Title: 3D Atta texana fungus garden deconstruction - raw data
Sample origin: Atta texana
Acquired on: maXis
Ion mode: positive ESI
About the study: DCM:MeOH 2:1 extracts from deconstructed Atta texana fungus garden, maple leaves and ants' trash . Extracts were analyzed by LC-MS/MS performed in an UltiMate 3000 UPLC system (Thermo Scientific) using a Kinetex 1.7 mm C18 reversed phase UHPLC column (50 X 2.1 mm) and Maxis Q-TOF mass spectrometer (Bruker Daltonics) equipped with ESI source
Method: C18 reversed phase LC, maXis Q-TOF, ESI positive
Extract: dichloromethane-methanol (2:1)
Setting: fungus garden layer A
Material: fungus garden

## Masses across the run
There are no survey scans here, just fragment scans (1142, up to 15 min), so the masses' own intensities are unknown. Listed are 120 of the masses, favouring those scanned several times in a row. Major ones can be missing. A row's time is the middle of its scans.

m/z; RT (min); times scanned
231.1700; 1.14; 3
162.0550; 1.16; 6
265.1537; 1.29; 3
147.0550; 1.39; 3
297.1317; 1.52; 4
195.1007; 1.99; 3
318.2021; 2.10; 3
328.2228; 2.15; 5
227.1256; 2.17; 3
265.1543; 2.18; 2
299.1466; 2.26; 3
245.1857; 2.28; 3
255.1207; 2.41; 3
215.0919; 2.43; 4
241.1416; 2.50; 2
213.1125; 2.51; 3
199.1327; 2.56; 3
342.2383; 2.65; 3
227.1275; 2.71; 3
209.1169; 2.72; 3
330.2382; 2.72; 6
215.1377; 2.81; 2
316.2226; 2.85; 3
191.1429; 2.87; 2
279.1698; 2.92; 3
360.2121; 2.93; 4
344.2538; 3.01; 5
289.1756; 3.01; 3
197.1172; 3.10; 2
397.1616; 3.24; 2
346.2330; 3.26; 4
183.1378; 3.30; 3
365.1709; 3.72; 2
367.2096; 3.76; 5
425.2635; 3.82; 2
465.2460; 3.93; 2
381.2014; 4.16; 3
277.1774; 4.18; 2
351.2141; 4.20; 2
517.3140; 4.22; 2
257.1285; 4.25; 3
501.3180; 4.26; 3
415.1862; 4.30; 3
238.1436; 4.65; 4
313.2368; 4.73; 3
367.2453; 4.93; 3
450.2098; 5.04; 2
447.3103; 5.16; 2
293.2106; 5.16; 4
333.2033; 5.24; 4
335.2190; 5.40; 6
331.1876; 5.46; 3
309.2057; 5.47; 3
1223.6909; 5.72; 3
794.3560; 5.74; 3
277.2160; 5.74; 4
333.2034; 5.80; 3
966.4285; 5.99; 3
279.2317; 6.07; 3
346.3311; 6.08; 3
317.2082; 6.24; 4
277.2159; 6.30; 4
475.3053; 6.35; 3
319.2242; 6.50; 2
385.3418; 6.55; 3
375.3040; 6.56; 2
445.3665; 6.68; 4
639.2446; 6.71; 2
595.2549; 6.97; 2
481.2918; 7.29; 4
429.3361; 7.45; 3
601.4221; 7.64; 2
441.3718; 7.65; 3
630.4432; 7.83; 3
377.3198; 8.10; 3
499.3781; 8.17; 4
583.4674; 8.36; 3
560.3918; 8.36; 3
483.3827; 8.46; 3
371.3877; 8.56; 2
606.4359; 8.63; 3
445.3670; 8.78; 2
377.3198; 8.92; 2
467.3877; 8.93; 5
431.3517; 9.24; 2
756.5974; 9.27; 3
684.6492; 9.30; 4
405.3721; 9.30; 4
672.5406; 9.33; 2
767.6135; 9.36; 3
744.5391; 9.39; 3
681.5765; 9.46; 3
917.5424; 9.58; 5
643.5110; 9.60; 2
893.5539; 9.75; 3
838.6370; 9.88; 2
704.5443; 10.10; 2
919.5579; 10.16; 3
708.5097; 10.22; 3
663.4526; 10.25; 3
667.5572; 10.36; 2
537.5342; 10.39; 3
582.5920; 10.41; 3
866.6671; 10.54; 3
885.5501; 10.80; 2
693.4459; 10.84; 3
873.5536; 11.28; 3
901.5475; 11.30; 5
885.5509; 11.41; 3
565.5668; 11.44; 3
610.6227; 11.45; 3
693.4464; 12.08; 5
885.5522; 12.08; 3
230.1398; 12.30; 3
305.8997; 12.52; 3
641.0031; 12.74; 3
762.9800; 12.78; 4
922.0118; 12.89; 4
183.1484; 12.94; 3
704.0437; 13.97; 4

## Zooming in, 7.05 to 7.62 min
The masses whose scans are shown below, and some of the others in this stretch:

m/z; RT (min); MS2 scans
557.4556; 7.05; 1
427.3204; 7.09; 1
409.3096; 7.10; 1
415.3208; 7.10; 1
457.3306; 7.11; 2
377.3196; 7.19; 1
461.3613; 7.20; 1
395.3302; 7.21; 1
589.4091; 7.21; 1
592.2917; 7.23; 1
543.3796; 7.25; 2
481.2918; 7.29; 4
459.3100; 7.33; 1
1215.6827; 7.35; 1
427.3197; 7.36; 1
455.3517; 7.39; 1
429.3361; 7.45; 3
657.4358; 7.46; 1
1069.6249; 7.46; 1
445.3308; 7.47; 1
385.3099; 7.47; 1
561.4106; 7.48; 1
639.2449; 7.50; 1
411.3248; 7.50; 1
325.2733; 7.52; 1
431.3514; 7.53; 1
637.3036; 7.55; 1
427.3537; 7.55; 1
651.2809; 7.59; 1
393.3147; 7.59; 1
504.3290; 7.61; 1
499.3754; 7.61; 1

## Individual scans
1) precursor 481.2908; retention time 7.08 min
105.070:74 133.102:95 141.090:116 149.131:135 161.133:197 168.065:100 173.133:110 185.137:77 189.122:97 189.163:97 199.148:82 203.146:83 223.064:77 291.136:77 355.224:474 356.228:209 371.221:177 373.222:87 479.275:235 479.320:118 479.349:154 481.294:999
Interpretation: Ion C28H42NaO5+, likely [M+Na]+ of C28H42O5; structure open. Class: Prenol lipids. This scan alone may not settle the call.
Candidates for C28H42O5 [M+Na]+, with the chance of each:
Chaxine B, CC(C)C(C)C=CC(C)C1CCC2C(=CC(=O)OC3(C)CCC(O)CC3=O)C(=O)CCC21C 0.29
CC(C)C(C)C=CC(C)C1CCC2C(=CC(=O)OC3CCC(C)(O)C(=O)C3)C(=O)CCC21C 0.04
other 0.67
Annotated peaks:
105.070 = C8H9+
141.090 = C8H13O2+
149.131 = C11H17+
161.133 = C12H17+
173.133 = C13H17+
189.163 = C14H21+
199.148 = C15H19+
291.136 = C18H20NaO2+
355.224 = C21H32NaO3+
371.221 = C23H31O4+
481.294 = C28H42NaO5+ precursor

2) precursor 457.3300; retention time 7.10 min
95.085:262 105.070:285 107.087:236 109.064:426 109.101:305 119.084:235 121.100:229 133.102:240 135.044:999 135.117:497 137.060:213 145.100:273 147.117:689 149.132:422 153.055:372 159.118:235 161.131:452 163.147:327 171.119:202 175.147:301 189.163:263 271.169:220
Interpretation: The ion is C29H45O4+. This scan alone may not settle the call.
Annotated peaks:
95.085 = C7H11+
105.070 = C8H9+
109.064 = C7H9O+
109.101 = C8H13+
135.044 = C8H7O2+
135.117 = C10H15+
137.060 = C8H9O2+
147.117 = C11H15+
149.132 = C11H17+
153.055 = C8H9O3+
189.163 = C14H21+
271.169 = C18H23O2+

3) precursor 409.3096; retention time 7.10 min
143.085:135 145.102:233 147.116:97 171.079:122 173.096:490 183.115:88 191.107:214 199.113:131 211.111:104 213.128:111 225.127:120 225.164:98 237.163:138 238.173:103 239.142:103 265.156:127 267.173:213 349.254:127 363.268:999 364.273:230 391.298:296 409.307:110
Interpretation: The ion is C28H41O2+. This scan alone may not settle the call.
Annotated peaks:
143.085 = C11H11+
147.116 = C11H15+
173.096 = C12H13O+
191.107 = C12H15O2+
211.111 = C15H15O+
213.128 = C15H17O+
225.127 = C16H17O+
225.164 = C17H21+
237.163 = C18H21+
239.142 = C17H19O+
267.173 = C19H23O+
363.268 = C26H35O+
391.298 = C28H39O+
409.307 = C28H41O2+ precursor

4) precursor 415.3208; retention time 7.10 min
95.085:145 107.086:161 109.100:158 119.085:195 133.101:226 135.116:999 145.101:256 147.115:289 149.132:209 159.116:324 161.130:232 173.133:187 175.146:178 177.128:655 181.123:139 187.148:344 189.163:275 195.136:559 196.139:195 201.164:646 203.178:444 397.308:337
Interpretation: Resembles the [M+H-2H2O]+ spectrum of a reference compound (CC(CCC(=O)O)C1CCC2C3CCC4CC(O)CC(O)C4(C)C3CCC12C, m/z 357.2788); the precursor differs by +C3H6O. 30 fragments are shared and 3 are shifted. That gives C27H43O3+. The scaffold is a hypothesis.
Annotated peaks:
95.085 = C7H11+
107.086 = C8H11+
119.085 = C9H11+
135.116 = C10H15+
149.132 = C11H17+
159.116 = C12H15+
173.133 = C13H17+
177.128 = C12H17O+
181.123 = C11H17O2+
187.148 = C14H19+
189.163 = C14H21+
201.164 = C15H21+
397.308 = C27H41O2+

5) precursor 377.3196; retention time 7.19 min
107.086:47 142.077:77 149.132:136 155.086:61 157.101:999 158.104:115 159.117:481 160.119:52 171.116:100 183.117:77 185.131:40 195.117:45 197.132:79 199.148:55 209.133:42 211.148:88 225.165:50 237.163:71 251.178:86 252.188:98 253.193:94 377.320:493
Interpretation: Ion formula probably C28H41+.
Annotated peaks:
149.132 = C11H17+
155.086 = C12H11+
157.101 = C12H13+
159.117 = C12H15+
171.116 = C13H15+
183.117 = C14H15+
185.131 = C14H17+
195.117 = C15H15+
197.132 = C15H17+
199.148 = C15H19+
209.133 = C16H17+
211.148 = C16H19+
237.163 = C18H21+
251.178 = C19H23+
377.320 = C28H41+ precursor

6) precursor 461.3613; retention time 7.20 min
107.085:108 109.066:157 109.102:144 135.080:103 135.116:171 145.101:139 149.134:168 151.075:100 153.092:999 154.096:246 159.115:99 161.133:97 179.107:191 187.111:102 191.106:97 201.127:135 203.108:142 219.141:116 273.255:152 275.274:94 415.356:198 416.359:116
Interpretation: Ion formula probably C29H49O4+.

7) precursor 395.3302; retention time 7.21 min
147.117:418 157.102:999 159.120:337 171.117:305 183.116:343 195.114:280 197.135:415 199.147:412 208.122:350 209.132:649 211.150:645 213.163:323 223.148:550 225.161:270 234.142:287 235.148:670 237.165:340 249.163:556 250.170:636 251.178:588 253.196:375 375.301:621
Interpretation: Ion formula probably C28H43O+. Another ion of the same compound would help confirm this.

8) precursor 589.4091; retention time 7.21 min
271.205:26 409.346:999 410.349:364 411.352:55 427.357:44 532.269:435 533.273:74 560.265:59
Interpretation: Ion formula probably C35H57O7+.
Annotated peaks:
409.346 = C29H45O+
427.357 = C29H47O2+

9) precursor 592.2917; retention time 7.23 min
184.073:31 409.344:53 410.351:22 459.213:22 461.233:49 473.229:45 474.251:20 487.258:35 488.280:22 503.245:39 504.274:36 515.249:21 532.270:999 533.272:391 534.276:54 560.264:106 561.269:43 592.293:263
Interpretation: Ion C35H38N5O4+, likely [M+H]+ of C35H37N5O4; structure open. Class: Tetrapyrroles and derivatives.
Annotated peaks:
461.233 = C30H29N4O+
532.270 = C33H34N5O2+
560.264 = C34H34N5O3+
592.293 = C35H38N5O4+ precursor

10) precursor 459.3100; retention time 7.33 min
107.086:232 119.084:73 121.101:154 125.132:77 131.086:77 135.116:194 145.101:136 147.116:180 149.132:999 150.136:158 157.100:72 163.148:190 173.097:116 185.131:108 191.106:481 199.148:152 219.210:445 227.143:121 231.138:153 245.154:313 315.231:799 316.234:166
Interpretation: This mass peaks at the same time as that of scan 1, and together they fit one molecule, C28H42O5, as [M+Na]+ there and [M+H]+ here. The ion is then C28H43O5+.
Candidates for C28H42O5 [M+H]+, with the chance of each:
Chaxine B, CC(C)C(C)C=CC(C)C1CCC2C(=CC(=O)OC3(C)CCC(O)CC3=O)C(=O)CCC21C 0.19
other 0.81
Annotated peaks:
107.086 = C8H11+
121.101 = C9H13+
125.132 = C9H17+
131.086 = C10H11+
135.116 = C10H15+
147.116 = C11H15+
149.132 = C11H17+
163.148 = C12H19+
191.106 = C12H15O2+
199.148 = C15H19+
219.210 = C16H27+
227.143 = C16H19O+
231.138 = C15H19O2+
245.154 = C16H21O2+
315.231 = C21H31O2+

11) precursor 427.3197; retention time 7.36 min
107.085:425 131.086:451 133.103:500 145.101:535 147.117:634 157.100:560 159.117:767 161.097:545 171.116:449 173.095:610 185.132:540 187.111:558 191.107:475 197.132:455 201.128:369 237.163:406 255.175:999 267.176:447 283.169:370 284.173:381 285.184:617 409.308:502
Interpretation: The ion is best explained as C28H43O3+.
Annotated peaks:
107.085 = C8H11+
131.086 = C10H11+
147.117 = C11H15+
157.100 = C12H13+
159.117 = C12H15+
173.095 = C12H13O+
185.132 = C14H17+
187.111 = C13H15O+
191.107 = C12H15O2+
197.132 = C15H17+
201.128 = C14H17O+
237.163 = C18H21+
255.175 = C18H23O+
283.169 = C19H23O2+
285.184 = C19H25O2+
409.308 = C28H41O2+

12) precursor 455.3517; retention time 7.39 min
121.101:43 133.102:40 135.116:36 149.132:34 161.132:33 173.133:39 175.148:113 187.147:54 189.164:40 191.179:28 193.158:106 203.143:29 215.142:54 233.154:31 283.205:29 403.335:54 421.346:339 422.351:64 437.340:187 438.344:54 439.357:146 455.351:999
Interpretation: The ion is C30H47O3+.
Annotated peaks:
121.101 = C9H13+
135.116 = C10H15+
149.132 = C11H17+
161.132 = C12H17+
175.148 = C13H19+
187.147 = C14H19+
189.164 = C14H21+
191.179 = C14H23+
193.158 = C13H21O+
203.143 = C14H19O+
215.142 = C15H19O+
233.154 = C15H21O2+
283.205 = C20H27O+
437.340 = C30H45O2+
455.351 = C30H47O3+ precursor

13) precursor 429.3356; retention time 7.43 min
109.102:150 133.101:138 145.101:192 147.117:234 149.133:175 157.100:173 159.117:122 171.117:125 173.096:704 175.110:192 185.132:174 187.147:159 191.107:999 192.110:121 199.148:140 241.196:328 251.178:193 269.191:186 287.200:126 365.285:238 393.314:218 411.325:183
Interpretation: The ion is C28H45O3+.
Annotated peaks:
109.102 = C8H13+
147.117 = C11H15+
149.133 = C11H17+
157.100 = C12H13+
159.117 = C12H15+
171.117 = C13H15+
173.096 = C12H13O+
185.132 = C14H17+
191.107 = C12H15O2+
199.148 = C15H19+
241.196 = C18H25+
269.191 = C19H25O+
287.200 = C19H27O2+
365.285 = C26H37O+
393.314 = C28H41O+
411.325 = C28H43O2+

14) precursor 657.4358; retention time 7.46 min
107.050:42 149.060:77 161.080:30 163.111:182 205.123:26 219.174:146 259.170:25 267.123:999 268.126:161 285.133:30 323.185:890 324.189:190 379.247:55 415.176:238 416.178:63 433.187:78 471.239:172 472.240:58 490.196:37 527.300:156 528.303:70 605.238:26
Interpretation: [M+H]+ of C39H60O8; best candidate, uncertain: CC(C)(C)c1cc(CCC(=O)OCC(CO)(CO)COC(=O)CCc2cc(C(C)(C)C)c(O)c(C(C)(C)C)c2)cc(C(C)(C)C)c1O. Class: Benzene and substituted derivatives.
Candidates for C39H60O8 [M+H]+, with the chance of each:
CC(C)(C)c1cc(CCC(=O)OCC(CO)(CO)COC(=O)CCc2cc(C(C)(C)C)c(O)c(C(C)(C)C)c2)cc(C(C)(C)C)c1O 0.65
CC(C)(C)c1cc(CCC(=O)OCC(C)(COC(=O)CCc2cc(C(C)(C)C)c(O)c(C(C)(C)C)c2)C(O)O)cc(C(C)(C)C)c1O 0.07
other 0.28
Annotated peaks:
149.060 = C9H9O2+
163.111 = C11H15O+
219.174 = C15H23O+
267.123 = C14H19O5+
323.185 = C18H27O5+
379.247 = C22H35O5+
415.176 = C23H27O7+
433.187 = C23H29O8+
471.239 = C27H35O7+
527.300 = C31H43O7+

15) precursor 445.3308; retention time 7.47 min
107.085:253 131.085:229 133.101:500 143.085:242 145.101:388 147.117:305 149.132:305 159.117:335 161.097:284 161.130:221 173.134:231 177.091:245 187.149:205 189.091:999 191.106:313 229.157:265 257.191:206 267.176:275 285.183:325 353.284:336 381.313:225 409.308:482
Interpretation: Ion C28H45O4+, likely [M+H]+ of C28H44O4; structure open.
Annotated peaks:
107.085 = C8H11+
131.085 = C10H11+
143.085 = C11H11+
147.117 = C11H15+
149.132 = C11H17+
159.117 = C12H15+
161.097 = C11H13O+
177.091 = C11H13O2+
189.091 = C12H13O2+
191.106 = C12H15O2+
257.191 = C18H25O+
353.284 = C25H37O+
381.313 = C27H41O+
409.308 = C28H41O2+

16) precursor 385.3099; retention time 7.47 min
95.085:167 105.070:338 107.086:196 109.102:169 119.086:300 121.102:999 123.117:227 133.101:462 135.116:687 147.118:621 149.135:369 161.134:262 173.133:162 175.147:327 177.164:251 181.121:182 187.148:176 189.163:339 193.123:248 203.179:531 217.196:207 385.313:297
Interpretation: The ion is C26H41O2+. This scan alone may not settle the call.
Annotated peaks:
95.085 = C7H11+
105.070 = C8H9+
107.086 = C8H11+
109.102 = C8H13+
119.086 = C9H11+
123.117 = C9H15+
135.116 = C10H15+
173.133 = C13H17+
175.147 = C13H19+
177.164 = C13H21+
181.121 = C11H17O2+
187.148 = C14H19+
189.163 = C14H21+
193.123 = C12H17O2+
203.179 = C15H23+
385.313 = C26H41O2+ precursor

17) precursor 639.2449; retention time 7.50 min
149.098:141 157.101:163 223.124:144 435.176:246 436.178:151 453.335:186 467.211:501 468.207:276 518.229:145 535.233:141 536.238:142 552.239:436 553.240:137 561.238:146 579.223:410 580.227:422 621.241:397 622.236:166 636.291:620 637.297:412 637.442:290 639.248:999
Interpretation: Ion formula probably C35H35N4O8+.

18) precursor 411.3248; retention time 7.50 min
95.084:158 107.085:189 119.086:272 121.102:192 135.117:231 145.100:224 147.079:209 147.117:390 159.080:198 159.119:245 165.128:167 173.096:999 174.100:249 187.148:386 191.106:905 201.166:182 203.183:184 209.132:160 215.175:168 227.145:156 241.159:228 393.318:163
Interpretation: [M+H-H2O]+ of C28H44O3; best candidate, uncertain: Ergosterol peroxide, CC(C)C(C)C=CC(C)C1CCC2C1(C)CCC1C23C=CC2(CC(O)CCC12C)OO3. Class: Steroids and steroid derivatives.
Candidates, with the chance of each:
Ergosterol peroxide, CC(C)C(C)C=CC(C)C1CCC2C1(C)CCC1C23C=CC2(CC(O)CCC12C)OO3 as [M+H-H2O]+ 0.61
CC(C)C(C)C=CC(C)C1CCC2C3=C(CCC21C)C1(C)CCC(O)CC1=CC3=O as [M+H]+ 0.05
(6alpha,22E)-6-Hydroxy-4,7,22-ergostatrien-3-one, CC(C)C(C)C=CC(C)C1CCC2C3=CC(O)C4=CC(=O)CCC4(C)C3CCC21C as [M+H]+ 0.04
other 0.30
Annotated peaks:
107.085 = C8H11+
121.102 = C9H13+
135.117 = C10H15+
147.117 = C11H15+
159.080 = C11H11O+
165.128 = C11H17O+
173.096 = C12H13O+
187.148 = C14H19+
191.106 = C12H15O2+
209.132 = C16H17+
241.159 = C17H21O+

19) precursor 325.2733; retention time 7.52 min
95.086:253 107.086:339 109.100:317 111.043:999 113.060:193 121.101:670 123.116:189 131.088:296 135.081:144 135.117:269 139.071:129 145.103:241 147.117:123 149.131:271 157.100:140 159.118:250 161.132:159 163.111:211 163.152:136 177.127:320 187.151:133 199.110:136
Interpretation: Ion formula probably C20H37O3+.
Annotated peaks:
95.086 = C7H11+
107.086 = C8H11+
109.100 = C8H13+
111.043 = C6H7O2+
113.060 = C6H9O2+
121.101 = C9H13+
123.116 = C9H15+
135.081 = C9H11O+
135.117 = C10H15+
147.117 = C11H15+
157.100 = C12H13+
159.118 = C12H15+
161.132 = C12H17+
163.111 = C11H15O+
177.127 = C12H17O+

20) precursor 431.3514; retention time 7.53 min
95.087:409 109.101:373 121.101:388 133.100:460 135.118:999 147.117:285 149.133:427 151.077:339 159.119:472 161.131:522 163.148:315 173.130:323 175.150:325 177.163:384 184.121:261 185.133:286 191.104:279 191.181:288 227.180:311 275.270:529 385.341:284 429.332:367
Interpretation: The ion is C28H47O3+. This scan alone may not settle the call.

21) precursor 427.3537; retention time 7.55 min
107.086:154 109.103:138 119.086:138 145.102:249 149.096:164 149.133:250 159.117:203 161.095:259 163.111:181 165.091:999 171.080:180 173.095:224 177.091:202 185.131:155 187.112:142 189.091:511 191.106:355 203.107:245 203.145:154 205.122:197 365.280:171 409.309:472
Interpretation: By mass alone: 159.117 C12H15+, 149.133 C11H17+, 149.096 C10H13O+, 119.086 C9H11+.

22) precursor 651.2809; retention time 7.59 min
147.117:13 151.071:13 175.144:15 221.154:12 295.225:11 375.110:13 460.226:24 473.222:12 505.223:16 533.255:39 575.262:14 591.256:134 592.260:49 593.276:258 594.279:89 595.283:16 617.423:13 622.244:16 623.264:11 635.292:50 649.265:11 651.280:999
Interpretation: Ion formula probably C37H39N4O7+. This scan alone may not settle the call.

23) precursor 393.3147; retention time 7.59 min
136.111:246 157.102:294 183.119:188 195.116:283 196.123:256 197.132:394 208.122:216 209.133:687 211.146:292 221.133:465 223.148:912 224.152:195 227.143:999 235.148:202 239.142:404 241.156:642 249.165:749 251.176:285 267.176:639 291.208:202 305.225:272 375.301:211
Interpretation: Ion formula probably C28H41O+.

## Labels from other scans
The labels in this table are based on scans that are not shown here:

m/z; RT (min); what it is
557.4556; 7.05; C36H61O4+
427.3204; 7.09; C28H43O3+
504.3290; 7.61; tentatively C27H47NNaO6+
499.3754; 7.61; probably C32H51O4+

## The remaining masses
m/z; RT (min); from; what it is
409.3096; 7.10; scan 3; probably C28H41O2+
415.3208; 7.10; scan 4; C27H43O3+
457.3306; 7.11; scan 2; probably C29H45O4+
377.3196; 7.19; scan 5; tentatively C28H41+
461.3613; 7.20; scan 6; tentatively C29H49O4+
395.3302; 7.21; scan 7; tentatively C28H43O+
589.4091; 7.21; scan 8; tentatively C35H57O7+
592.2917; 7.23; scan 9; probably C35H37N5O4 [M+H]+
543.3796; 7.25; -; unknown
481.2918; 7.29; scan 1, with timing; probably [M+Na]+ of the molecule that gives 459.3100 (C28H42O5)
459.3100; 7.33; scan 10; probably C28H42O5 [M+H]+
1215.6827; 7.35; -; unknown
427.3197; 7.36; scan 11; C28H43O3+
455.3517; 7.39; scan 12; C30H47O3+
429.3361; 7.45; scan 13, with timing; probably [M+H]+ of the molecule that gives 411.3248 (tentatively Ergosterol peroxide)
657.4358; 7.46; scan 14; tentatively CC(C)(C)c1cc(CCC(=O)OCC(CO)(CO)COC(=O)CCc2cc(C(C)(C)C)c(O)c(C(C)(C)C)c2)cc(C(C)(C)C)c1O, C39H60O8 [M+H]+, usually a lab contaminant
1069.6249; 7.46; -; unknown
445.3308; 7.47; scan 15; probably C28H44O4 [M+H]+
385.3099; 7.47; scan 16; probably C26H41O2+
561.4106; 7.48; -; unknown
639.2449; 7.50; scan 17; tentatively C35H35N4O8+
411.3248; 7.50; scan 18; tentatively Ergosterol peroxide, C28H44O3 [M+H-H2O]+
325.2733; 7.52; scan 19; tentatively C20H37O3+
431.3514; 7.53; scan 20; probably C28H47O3+
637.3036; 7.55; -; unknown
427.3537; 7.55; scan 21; unknown
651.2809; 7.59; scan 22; tentatively C37H39N4O7+
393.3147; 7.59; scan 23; tentatively C28H41O+

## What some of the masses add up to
- At 7.33 min, 2 masses probably come from one molecule, C28H42O5: 459.3100 [M+H]+ and 481.2918 [M+Na]+.
- At 7.50 min, 2 masses probably come from one molecule, tentatively Ergosterol peroxide (C28H44O3): 411.3248 [M+H-H2O]+ and 429.3361 [M+H]+.